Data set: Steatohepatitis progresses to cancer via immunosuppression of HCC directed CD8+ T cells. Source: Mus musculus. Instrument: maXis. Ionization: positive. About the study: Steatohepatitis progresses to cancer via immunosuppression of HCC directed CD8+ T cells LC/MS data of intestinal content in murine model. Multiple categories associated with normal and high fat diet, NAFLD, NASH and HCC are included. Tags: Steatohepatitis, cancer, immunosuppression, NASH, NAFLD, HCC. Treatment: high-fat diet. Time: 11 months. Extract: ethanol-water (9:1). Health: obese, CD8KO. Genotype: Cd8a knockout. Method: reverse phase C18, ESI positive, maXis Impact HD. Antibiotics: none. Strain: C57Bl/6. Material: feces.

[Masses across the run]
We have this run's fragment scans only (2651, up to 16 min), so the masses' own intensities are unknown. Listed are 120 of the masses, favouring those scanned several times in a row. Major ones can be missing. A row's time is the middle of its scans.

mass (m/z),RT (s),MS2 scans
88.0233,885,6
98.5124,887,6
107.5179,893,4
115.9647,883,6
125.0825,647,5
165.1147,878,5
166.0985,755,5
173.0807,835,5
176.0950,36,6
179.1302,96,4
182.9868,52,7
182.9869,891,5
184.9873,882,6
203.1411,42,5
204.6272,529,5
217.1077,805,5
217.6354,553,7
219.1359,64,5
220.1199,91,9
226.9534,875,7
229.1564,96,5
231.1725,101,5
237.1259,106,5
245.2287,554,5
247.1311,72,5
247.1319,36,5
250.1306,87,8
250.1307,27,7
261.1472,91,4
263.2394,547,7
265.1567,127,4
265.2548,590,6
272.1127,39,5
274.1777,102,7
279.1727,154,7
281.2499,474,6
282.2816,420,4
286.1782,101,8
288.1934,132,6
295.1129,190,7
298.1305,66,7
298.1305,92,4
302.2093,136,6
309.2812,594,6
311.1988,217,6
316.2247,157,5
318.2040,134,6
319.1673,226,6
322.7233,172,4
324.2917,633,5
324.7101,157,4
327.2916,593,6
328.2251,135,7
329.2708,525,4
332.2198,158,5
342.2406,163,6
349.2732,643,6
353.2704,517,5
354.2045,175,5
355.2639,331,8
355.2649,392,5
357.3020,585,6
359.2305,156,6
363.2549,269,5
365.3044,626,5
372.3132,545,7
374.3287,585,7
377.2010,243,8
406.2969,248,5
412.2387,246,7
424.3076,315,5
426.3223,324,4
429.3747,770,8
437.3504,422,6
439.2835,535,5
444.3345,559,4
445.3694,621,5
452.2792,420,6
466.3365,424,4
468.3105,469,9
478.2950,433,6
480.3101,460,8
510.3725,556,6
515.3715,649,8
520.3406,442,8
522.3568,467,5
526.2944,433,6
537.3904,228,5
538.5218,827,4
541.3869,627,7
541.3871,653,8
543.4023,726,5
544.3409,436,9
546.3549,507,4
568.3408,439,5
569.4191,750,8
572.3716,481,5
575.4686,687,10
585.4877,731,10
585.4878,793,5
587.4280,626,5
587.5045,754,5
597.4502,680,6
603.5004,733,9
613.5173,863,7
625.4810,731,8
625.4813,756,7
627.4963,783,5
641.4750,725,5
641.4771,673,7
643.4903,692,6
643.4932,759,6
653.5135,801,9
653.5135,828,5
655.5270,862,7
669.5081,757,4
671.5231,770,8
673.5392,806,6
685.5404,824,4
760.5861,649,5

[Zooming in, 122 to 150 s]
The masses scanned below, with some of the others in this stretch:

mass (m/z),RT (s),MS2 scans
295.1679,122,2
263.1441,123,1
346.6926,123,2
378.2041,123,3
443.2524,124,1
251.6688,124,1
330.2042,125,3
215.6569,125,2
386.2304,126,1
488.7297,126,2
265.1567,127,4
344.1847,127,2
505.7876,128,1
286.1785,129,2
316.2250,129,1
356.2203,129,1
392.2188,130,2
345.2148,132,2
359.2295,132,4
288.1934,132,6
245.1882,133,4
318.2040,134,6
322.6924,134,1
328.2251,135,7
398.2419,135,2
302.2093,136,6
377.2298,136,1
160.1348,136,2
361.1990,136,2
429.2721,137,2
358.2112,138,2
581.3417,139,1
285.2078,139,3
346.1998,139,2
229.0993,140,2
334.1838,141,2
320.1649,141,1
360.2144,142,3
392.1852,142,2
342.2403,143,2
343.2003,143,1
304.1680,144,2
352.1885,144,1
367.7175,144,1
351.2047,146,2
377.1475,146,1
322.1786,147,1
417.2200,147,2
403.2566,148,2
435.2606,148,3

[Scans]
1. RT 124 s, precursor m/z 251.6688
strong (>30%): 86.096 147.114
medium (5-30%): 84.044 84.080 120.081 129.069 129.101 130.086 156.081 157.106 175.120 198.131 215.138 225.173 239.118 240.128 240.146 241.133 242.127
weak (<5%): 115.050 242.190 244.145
Unassigned.

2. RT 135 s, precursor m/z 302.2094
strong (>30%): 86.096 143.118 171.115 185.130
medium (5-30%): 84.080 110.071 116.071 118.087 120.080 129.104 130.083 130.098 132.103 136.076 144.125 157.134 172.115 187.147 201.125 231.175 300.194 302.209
Likely formula C14H27N3O4 ([M+H]+, ion C14H28N3O4+). (p = 0.90).
Candidates for C14H27N3O4 [M+H]+, with the chance of each:
- Ala-Leu-Val, CC(C)CC(NC(=O)C(C)N)C(=O)NC(C(=O)O)C(C)C, p=0.16
- Ala-Ile-Val, CCC(C)C(NC(=O)C(C)N)C(=O)NC(C(=O)O)C(C)C, p=0.09
- Ala-Val-Leu, CC(C)CC(NC(=O)C(NC(=O)C(C)N)C(C)C)C(=O)O, p=0.03
- something else, p=0.72
Peaks:
- 302.209 C14H28N3O4+ precursor
- 201.125 C9H17N2O3+
- 187.147 C9H19N2O2+
- 185.130 C9H17N2O2+
- 171.115 C8H15N2O2+
- 157.134 C8H17N2O+
- 143.118 C7H15N2O+
- 136.076 C8H10NO+
- 132.103 C6H14NO2+
- 130.098 C5H12N3O+
- 129.104 C6H13N2O+
- 118.087 C5H12NO2+
- 116.071 C5H10NO2+
- 110.071 C5H8N3+
- 86.096 C5H12N+

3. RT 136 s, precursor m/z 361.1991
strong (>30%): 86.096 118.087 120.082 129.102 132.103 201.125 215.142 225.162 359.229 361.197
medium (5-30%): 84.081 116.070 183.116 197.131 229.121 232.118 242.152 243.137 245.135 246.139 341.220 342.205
Mass differences fit C6H10O4 to 215.142. Small ions: 120.082 C8H10N+, 118.087 C5H12NO2+, 116.070 C5H10NO2+, 86.096 C5H12N+, 84.081 C5H10N+. Commonly read as 120.082 (phenylalanine immonium), 86.096 (leucine or isoleucine immonium), 84.081 (lysine or pipecolate immonium), though other structures fit.

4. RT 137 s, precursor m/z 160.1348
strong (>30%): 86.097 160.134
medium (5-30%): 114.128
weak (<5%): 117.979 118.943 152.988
Best ion formula, uncertain: C8H18NO2+. (p = 0.83).
Peaks:
- 160.134 C8H18NO2+ precursor
- 114.128 C7H16N+
- 86.097 C5H12N+

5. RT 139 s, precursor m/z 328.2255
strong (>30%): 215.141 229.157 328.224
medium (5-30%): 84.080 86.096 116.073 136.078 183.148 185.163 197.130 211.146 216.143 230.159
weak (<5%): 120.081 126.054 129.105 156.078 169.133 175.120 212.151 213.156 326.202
Likely formula C16H29N3O4 ([M+H]+, ion C16H30N3O4+). (p = 0.97).
Candidates for C16H29N3O4 [M+H]+, with the chance of each:
- CCC(C)C(NC(=O)C1CCCN1C(=O)C(N)C(C)C)C(=O)O, p=0.24
- Diprotin B, CC(C)CC(NC(=O)C1CCCN1C(=O)C(N)C(C)C)C(=O)O, p=0.17
- Ile-Pro-Val, CCC(C)C(N)C(=O)N1CCCC1C(=O)NC(C(=O)O)C(C)C, p=0.07
- something else, p=0.52
Peaks:
- 328.224 C16H30N3O4+ precursor
- 229.157 C11H21N2O3+
- 215.141 C10H19N2O3+
- 211.146 C11H19N2O2+
- 197.130 C10H17N2O2+
- 169.133 C9H17N2O+
- 156.078 C6H10N3O2+
- 136.078 C8H10NO+
- 129.105 C6H13N2O+
- 120.081 C8H10N+
- 116.073 C5H10NO2+
- 86.096 C5H12N+
- 84.080 C5H10N+

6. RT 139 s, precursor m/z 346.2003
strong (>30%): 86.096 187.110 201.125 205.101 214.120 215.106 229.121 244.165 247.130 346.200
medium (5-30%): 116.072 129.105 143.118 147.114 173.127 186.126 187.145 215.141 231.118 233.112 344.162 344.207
Likely formula C15H27N3O6 ([M+H]+, ion C15H28N3O6+). (p = 0.90).
Peaks:
- 346.200 C15H28N3O6+ precursor
- 247.130 C10H19N2O5+
- 244.165 C11H22N3O3+
- 229.121 C10H17N2O4+
- 215.141 C10H19N2O3+
- 215.106 C9H15N2O4+
- 214.120 C9H16N3O3+
- 201.125 C9H17N2O3+
- 187.145 C9H19N2O2+
- 187.110 C8H15N2O3+
- 186.126 C8H16N3O2+
- 147.114 C6H15N2O2+
- 143.118 C7H15N2O+
- 129.105 C6H13N2O+
- 116.072 C5H10NO2+
- 86.096 C5H12N+

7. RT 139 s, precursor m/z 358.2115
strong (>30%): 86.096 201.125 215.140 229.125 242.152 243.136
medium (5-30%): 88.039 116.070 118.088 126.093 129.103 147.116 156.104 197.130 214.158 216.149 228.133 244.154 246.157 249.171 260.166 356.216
Small ions: 156.104 C8H14NO2+, 118.088 C5H12NO2+, 116.070 C5H10NO2+, 88.039 C3H6NO2+, 86.096 C5H12N+. Commonly read as 86.096 (leucine or isoleucine immonium), though other structures fit.

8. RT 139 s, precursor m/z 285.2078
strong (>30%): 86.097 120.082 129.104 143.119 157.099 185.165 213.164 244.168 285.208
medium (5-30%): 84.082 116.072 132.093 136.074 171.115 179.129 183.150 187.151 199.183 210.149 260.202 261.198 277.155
Small ions: 120.082 C8H10N+, 86.097 C5H12N+, 84.082 C5H10N+. Commonly read as 120.082 (phenylalanine immonium), 86.097 (leucine or isoleucine immonium), 84.082 (lysine or pipecolate immonium), though other structures fit.

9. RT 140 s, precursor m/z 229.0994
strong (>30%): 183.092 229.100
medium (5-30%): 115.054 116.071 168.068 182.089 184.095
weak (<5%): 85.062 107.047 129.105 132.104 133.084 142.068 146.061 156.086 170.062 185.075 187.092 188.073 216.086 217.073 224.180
[M+H]+ of C13H12N2O2; best candidate, uncertain: CC1=NC(C(=O)O)Cc2c1[nH]c1ccccc21. This scan alone may not settle the call. (p = 0.56).
Candidates for C13H12N2O2 [M+H]+, with the chance of each:
- CC1=NC(C(=O)O)Cc2c1[nH]c1ccccc21, p=0.56
- something else, p=0.44
Peaks:
- 229.100 C13H13N2O2+ precursor
- 188.073 C11H10NO2+
- 183.092 C12H11N2+
- 146.061 C9H8NO+
- 115.054 C9H7+

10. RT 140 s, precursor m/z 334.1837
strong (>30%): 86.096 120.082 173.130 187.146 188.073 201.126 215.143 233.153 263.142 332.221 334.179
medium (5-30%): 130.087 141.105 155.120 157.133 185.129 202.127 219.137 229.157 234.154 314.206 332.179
Small ions: 155.120 C8H15N2O+, 120.082 C8H10N+, 86.096 C5H12N+. Commonly read as 120.082 (phenylalanine immonium), 86.096 (leucine or isoleucine immonium), though other structures fit.

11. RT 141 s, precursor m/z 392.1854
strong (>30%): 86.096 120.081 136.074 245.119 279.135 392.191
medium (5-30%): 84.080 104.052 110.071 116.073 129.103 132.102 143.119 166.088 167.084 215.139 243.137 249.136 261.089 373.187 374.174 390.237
Candidate ion formulas, none certain: C16H30N3O6S+, score 0.14; C19H26N3O6+, score 0.09. Mass differences fit H2O to 374.174. Small ions: 116.073 C5H10NO2+, 86.096 C5H12N+, 84.080 C5H10N+. Commonly read as 86.096 (leucine or isoleucine immonium), 84.080 (lysine or pipecolate immonium), though other structures fit.

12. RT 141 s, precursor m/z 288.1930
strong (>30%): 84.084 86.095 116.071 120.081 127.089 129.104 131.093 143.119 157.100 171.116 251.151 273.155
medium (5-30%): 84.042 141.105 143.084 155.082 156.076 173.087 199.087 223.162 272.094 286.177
Small ions: 141.105 C7H13N2O+, 129.104 C6H13N2O+, 127.089 C6H11N2O+, 116.071 C5H10NO2+.

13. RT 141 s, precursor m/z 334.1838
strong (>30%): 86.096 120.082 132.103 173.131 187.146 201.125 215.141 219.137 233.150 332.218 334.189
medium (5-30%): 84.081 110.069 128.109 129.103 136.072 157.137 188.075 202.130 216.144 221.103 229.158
Best ion formula, uncertain: C15H28NO7+. The call may need more than this one scan.

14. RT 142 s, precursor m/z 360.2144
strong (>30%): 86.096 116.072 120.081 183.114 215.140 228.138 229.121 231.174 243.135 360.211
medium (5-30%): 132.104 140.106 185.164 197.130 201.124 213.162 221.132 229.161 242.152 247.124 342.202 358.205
Candidate ion formulas, none certain: C16H30N3O6+, score 0.46. Mass differences fit H2O to 342.202, C5H7NO3 to 231.174. Small ions: 116.072 C5H10NO2+, 86.096 C5H12N+. Commonly read as 86.096 (leucine or isoleucine immonium), though other structures fit.

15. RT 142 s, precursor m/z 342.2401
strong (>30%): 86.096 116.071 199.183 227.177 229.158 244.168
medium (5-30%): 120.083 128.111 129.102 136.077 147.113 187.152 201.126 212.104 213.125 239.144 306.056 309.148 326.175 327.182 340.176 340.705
Best ion formula, uncertain: C17H32N3O4+. (p = 0.59).
Candidates for C17H31N3O4 [M+H]+, with the chance of each:
- Leu-Ile-Pro, CCC(C)C(NC(=O)C(N)CC(C)C)C(=O)N1CCCC1C(=O)O, p=0.19
- Ile-Leu-Pro, CCC(C)C(N)C(=O)NC(CC(C)C)C(=O)N1CCCC1C(=O)O, p=0.14
- Leu-Leu-Pro, CC(C)CC(N)C(=O)NC(CC(C)C)C(=O)N1CCCC1C(=O)O, p=0.11
- Ile-Ile-Pro, CCC(C)C(N)C(=O)NC(C(=O)N1CCCC1C(=O)O)C(C)CC, p=0.10
- something else, p=0.46
Peaks:
- 244.168 C11H22N3O3+
- 229.158 C11H21N2O3+
- 227.177 C12H23N2O2+
- 213.125 C10H17N2O3+
- 212.104 C9H14N3O3+
- 201.126 C9H17N2O3+
- 199.183 C11H23N2O+
- 147.113 C6H15N2O2+
- 136.077 C8H10NO+
- 129.102 C6H13N2O+
- 120.083 C8H10N+
- 116.071 C5H10NO2+
- 86.096 C5H12N+

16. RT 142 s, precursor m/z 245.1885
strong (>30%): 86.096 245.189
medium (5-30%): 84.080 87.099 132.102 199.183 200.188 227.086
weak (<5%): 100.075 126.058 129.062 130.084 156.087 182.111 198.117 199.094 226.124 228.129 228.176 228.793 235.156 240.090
Likely formula C12H24N2O3 ([M+H]+, ion C12H25N2O3+). (p = 0.90). Likely class: Carboxylic acids and derivatives. This scan alone may not settle the call.
Candidates for C12H24N2O3 [M+H]+, with the chance of each:
- H-Leu-Ile-OH, CCC(C)C(NC(=O)C(N)CC(C)C)C(=O)O, p=0.06
- Leucylleucine, CC(C)CC(N)C(=O)NC(CC(C)C)C(=O)O, p=0.05
- something else, p=0.89
Peaks:
- 245.189 C12H25N2O3+ precursor
- 199.183 C11H23N2O+
- 132.102 C6H14NO2+
- 86.096 C5H12N+

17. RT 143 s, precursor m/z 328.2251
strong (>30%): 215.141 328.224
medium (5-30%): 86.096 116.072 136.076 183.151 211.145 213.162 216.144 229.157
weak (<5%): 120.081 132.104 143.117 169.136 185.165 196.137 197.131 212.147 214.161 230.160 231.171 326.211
Tentatively Ile-Pro-Val, CCC(C)C(N)C(=O)N1CCCC1C(=O)NC(C(=O)O)C(C)C or a related isomer (C16H29N3O4, [M+H]+). (p = 0.51).
Candidates for C16H29N3O4 [M+H]+, with the chance of each:
- Ile-Pro-Val, CCC(C)C(N)C(=O)N1CCCC1C(=O)NC(C(=O)O)C(C)C, p=0.14
- Leu-Pro-Val, CC(C)CC(N)C(=O)N1CCCC1C(=O)NC(C(=O)O)C(C)C, p=0.06
- Leu-Val-Pro, CC(C)CC(N)C(=O)NC(C(=O)N1CCCC1C(=O)O)C(C)C, p=0.03
- something else, p=0.77
Peaks:
- 328.224 C16H30N3O4+ precursor
- 229.157 C11H21N2O3+
- 215.141 C10H19N2O3+
- 214.161 C15H20N+
- 213.162 C11H21N2O2+
- 211.145 C11H19N2O2+
- 197.131 C10H17N2O2+
- 185.165 C10H21N2O+
- 183.151 C10H19N2O+
- 169.136 C9H17N2O+
- 136.076 C8H10NO+
- 132.104 C6H14NO2+
- 116.072 C5H10NO2+
- 86.096 C5H12N+

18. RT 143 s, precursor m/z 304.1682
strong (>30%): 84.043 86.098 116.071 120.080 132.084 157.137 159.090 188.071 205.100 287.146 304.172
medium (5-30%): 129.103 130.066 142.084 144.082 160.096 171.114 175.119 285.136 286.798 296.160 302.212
Small ions: 144.082 C10H10N+, 130.066 C9H8N+, 116.071 C5H10NO2+, 86.098 C5H12N+. Commonly read as 130.066 (indole methylene), 86.098 (leucine or isoleucine immonium), though other structures fit.

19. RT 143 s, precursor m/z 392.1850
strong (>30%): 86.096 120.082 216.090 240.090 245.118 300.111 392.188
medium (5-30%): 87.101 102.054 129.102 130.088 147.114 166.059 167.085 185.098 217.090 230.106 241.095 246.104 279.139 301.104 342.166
Candidate ion formulas, none certain: C19H26N3O6+, score 0.11. Small ions: 130.088 C6H12NO2+, 120.082 C8H10N+, 102.054 C4H8NO2+, 86.096 C5H12N+. Commonly read as 120.082 (phenylalanine immonium), 86.096 (leucine or isoleucine immonium), though other structures fit.

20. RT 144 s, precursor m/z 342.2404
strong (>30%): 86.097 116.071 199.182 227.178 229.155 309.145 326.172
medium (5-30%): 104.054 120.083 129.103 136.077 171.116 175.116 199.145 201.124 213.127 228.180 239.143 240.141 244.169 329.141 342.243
Best ion formula, uncertain: C17H32N3O4+. (p = 0.58).
Candidates for C17H31N3O4 [M+H]+, with the chance of each:
- Ile-Ile-Pro, CCC(C)C(N)C(=O)NC(C(=O)N1CCCC1C(=O)O)C(C)CC, p=0.19
- Ile-Leu-Pro, CCC(C)C(N)C(=O)NC(CC(C)C)C(=O)N1CCCC1C(=O)O, p=0.13
- Leu-Leu-Pro, CC(C)CC(N)C(=O)NC(CC(C)C)C(=O)N1CCCC1C(=O)O, p=0.12
- Leu-Ile-Pro, CCC(C)C(NC(=O)C(N)CC(C)C)C(=O)N1CCCC1C(=O)O, p=0.10
- something else, p=0.46
Peaks:
- 342.243 C17H32N3O4+ precursor
- 229.155 C11H21N2O3+
- 227.178 C12H23N2O2+
- 213.127 C15H17O+
- 201.124 C9H17N2O3+
- 199.182 C11H23N2O+
- 199.145 C10H19N2O2+
- 136.077 C8H10NO+
- 129.103 C6H13N2O+
- 120.083 C8H10N+
- 116.071 C5H10NO2+
- 86.097 C5H12N+

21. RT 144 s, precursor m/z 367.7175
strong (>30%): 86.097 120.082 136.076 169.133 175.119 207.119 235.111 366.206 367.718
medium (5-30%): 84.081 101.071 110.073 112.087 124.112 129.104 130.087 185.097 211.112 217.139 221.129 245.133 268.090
Small ions: 129.104 C6H13N2O+, 120.082 C8H10N+, 101.071 C4H9N2O+, 86.097 C5H12N+, 84.081 C5H10N+. Commonly read as 120.082 (phenylalanine immonium), 86.097 (leucine or isoleucine immonium), 84.081 (lysine or pipecolate immonium), though other structures fit.

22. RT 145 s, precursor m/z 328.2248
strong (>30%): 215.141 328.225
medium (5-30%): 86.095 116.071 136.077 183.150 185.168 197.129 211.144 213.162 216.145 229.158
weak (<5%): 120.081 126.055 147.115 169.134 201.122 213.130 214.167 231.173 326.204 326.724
Tentatively Ile-Pro-Val, CCC(C)C(N)C(=O)N1CCCC1C(=O)NC(C(=O)O)C(C)C or a related isomer (C16H29N3O4, [M+H]+). (p = 0.51).
Candidates for C16H29N3O4 [M+H]+, with the chance of each:
- Ile-Pro-Val, CCC(C)C(N)C(=O)N1CCCC1C(=O)NC(C(=O)O)C(C)C, p=0.14
- Leu-Pro-Val, CC(C)CC(N)C(=O)N1CCCC1C(=O)NC(C(=O)O)C(C)C, p=0.06
- Leu-Val-Pro, CC(C)CC(N)C(=O)NC(C(=O)N1CCCC1C(=O)O)C(C)C, p=0.03
- something else, p=0.77
Peaks:
- 328.225 C16H30N3O4+ precursor
- 231.173 C11H23N2O3+
- 229.158 C11H21N2O3+
- 215.141 C10H19N2O3+
- 213.162 C11H21N2O2+
- 213.130 C15H17O+
- 211.144 C11H19N2O2+
- 197.129 C10H17N2O2+
- 183.150 C10H19N2O+
- 169.134 C9H17N2O+
- 136.077 C8H10NO+
- 120.081 C8H10N+
- 116.071 C5H10NO2+

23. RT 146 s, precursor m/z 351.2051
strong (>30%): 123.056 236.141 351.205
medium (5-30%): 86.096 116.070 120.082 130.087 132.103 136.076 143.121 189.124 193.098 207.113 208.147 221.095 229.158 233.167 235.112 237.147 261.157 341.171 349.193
Best ion formula, uncertain: C17H27N4O4+. (p = 0.54).
Peaks:
- 351.205 C17H27N4O4+ precursor
- 261.157 C10H21N4O4+
- 236.141 C12H18N3O2+
- 233.167 C14H21N2O+
- 229.158 C11H21N2O3+
- 221.095 C11H13N2O3+
- 208.147 C11H18N3O+
- 207.113 C11H15N2O2+
- 193.098 C10H13N2O2+
- 189.124 C8H17N2O3+
- 136.076 C8H10NO+
- 132.103 C6H14NO2+
- 130.087 C6H12NO2+
- 123.056 C6H7N2O+
- 120.082 C8H10N+
- 116.070 C5H10NO2+
- 86.096 C5H12N+

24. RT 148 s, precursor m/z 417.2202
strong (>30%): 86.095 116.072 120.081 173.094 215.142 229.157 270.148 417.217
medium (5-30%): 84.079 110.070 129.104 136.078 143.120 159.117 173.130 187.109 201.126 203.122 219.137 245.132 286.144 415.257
Small ions: 143.120 C7H15N2O+, 116.072 C5H10NO2+.

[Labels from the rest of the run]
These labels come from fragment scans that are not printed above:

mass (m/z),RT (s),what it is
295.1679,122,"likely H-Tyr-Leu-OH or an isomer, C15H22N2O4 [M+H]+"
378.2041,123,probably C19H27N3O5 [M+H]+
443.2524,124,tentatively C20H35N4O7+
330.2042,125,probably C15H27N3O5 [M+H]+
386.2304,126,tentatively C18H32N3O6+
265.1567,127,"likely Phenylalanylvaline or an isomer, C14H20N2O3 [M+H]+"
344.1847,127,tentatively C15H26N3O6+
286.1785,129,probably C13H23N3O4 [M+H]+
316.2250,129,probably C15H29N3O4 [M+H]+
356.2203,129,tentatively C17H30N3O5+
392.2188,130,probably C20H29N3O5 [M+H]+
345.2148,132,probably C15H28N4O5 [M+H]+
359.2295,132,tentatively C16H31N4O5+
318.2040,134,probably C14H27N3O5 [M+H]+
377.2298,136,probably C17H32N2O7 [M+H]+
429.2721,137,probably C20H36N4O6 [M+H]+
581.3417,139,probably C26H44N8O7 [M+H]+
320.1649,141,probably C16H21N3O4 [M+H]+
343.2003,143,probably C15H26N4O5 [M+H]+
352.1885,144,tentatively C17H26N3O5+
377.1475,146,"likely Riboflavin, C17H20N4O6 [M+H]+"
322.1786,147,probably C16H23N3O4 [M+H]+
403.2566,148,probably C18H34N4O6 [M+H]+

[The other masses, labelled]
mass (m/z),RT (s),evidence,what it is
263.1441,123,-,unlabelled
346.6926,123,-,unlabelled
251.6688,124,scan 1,unlabelled
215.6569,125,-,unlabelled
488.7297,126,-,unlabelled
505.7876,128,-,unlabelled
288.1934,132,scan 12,unlabelled
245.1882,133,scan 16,probably C12H24N2O3 [M+H]+
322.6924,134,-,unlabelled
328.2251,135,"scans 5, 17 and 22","tentatively Ile-Pro-Val or an isomer, C16H29N3O4 [M+H]+"
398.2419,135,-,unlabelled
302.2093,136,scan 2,probably C14H27N3O4 [M+H]+
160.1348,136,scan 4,tentatively C8H18NO2+
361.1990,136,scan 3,unlabelled
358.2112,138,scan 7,unlabelled
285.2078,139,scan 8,unlabelled
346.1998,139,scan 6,probably C15H27N3O6 [M+H]+
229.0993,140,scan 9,"tentatively CC1=NC(C(=O)O)Cc2c1[nH]c1ccccc21, C13H12N2O2 [M+H]+"
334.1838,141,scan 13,tentatively C15H28NO7+
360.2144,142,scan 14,unlabelled
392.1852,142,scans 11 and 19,unlabelled
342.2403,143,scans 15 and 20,tentatively C17H32N3O4+
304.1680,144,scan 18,unlabelled
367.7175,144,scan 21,unlabelled
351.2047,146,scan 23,tentatively C17H27N4O4+
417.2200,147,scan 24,unlabelled
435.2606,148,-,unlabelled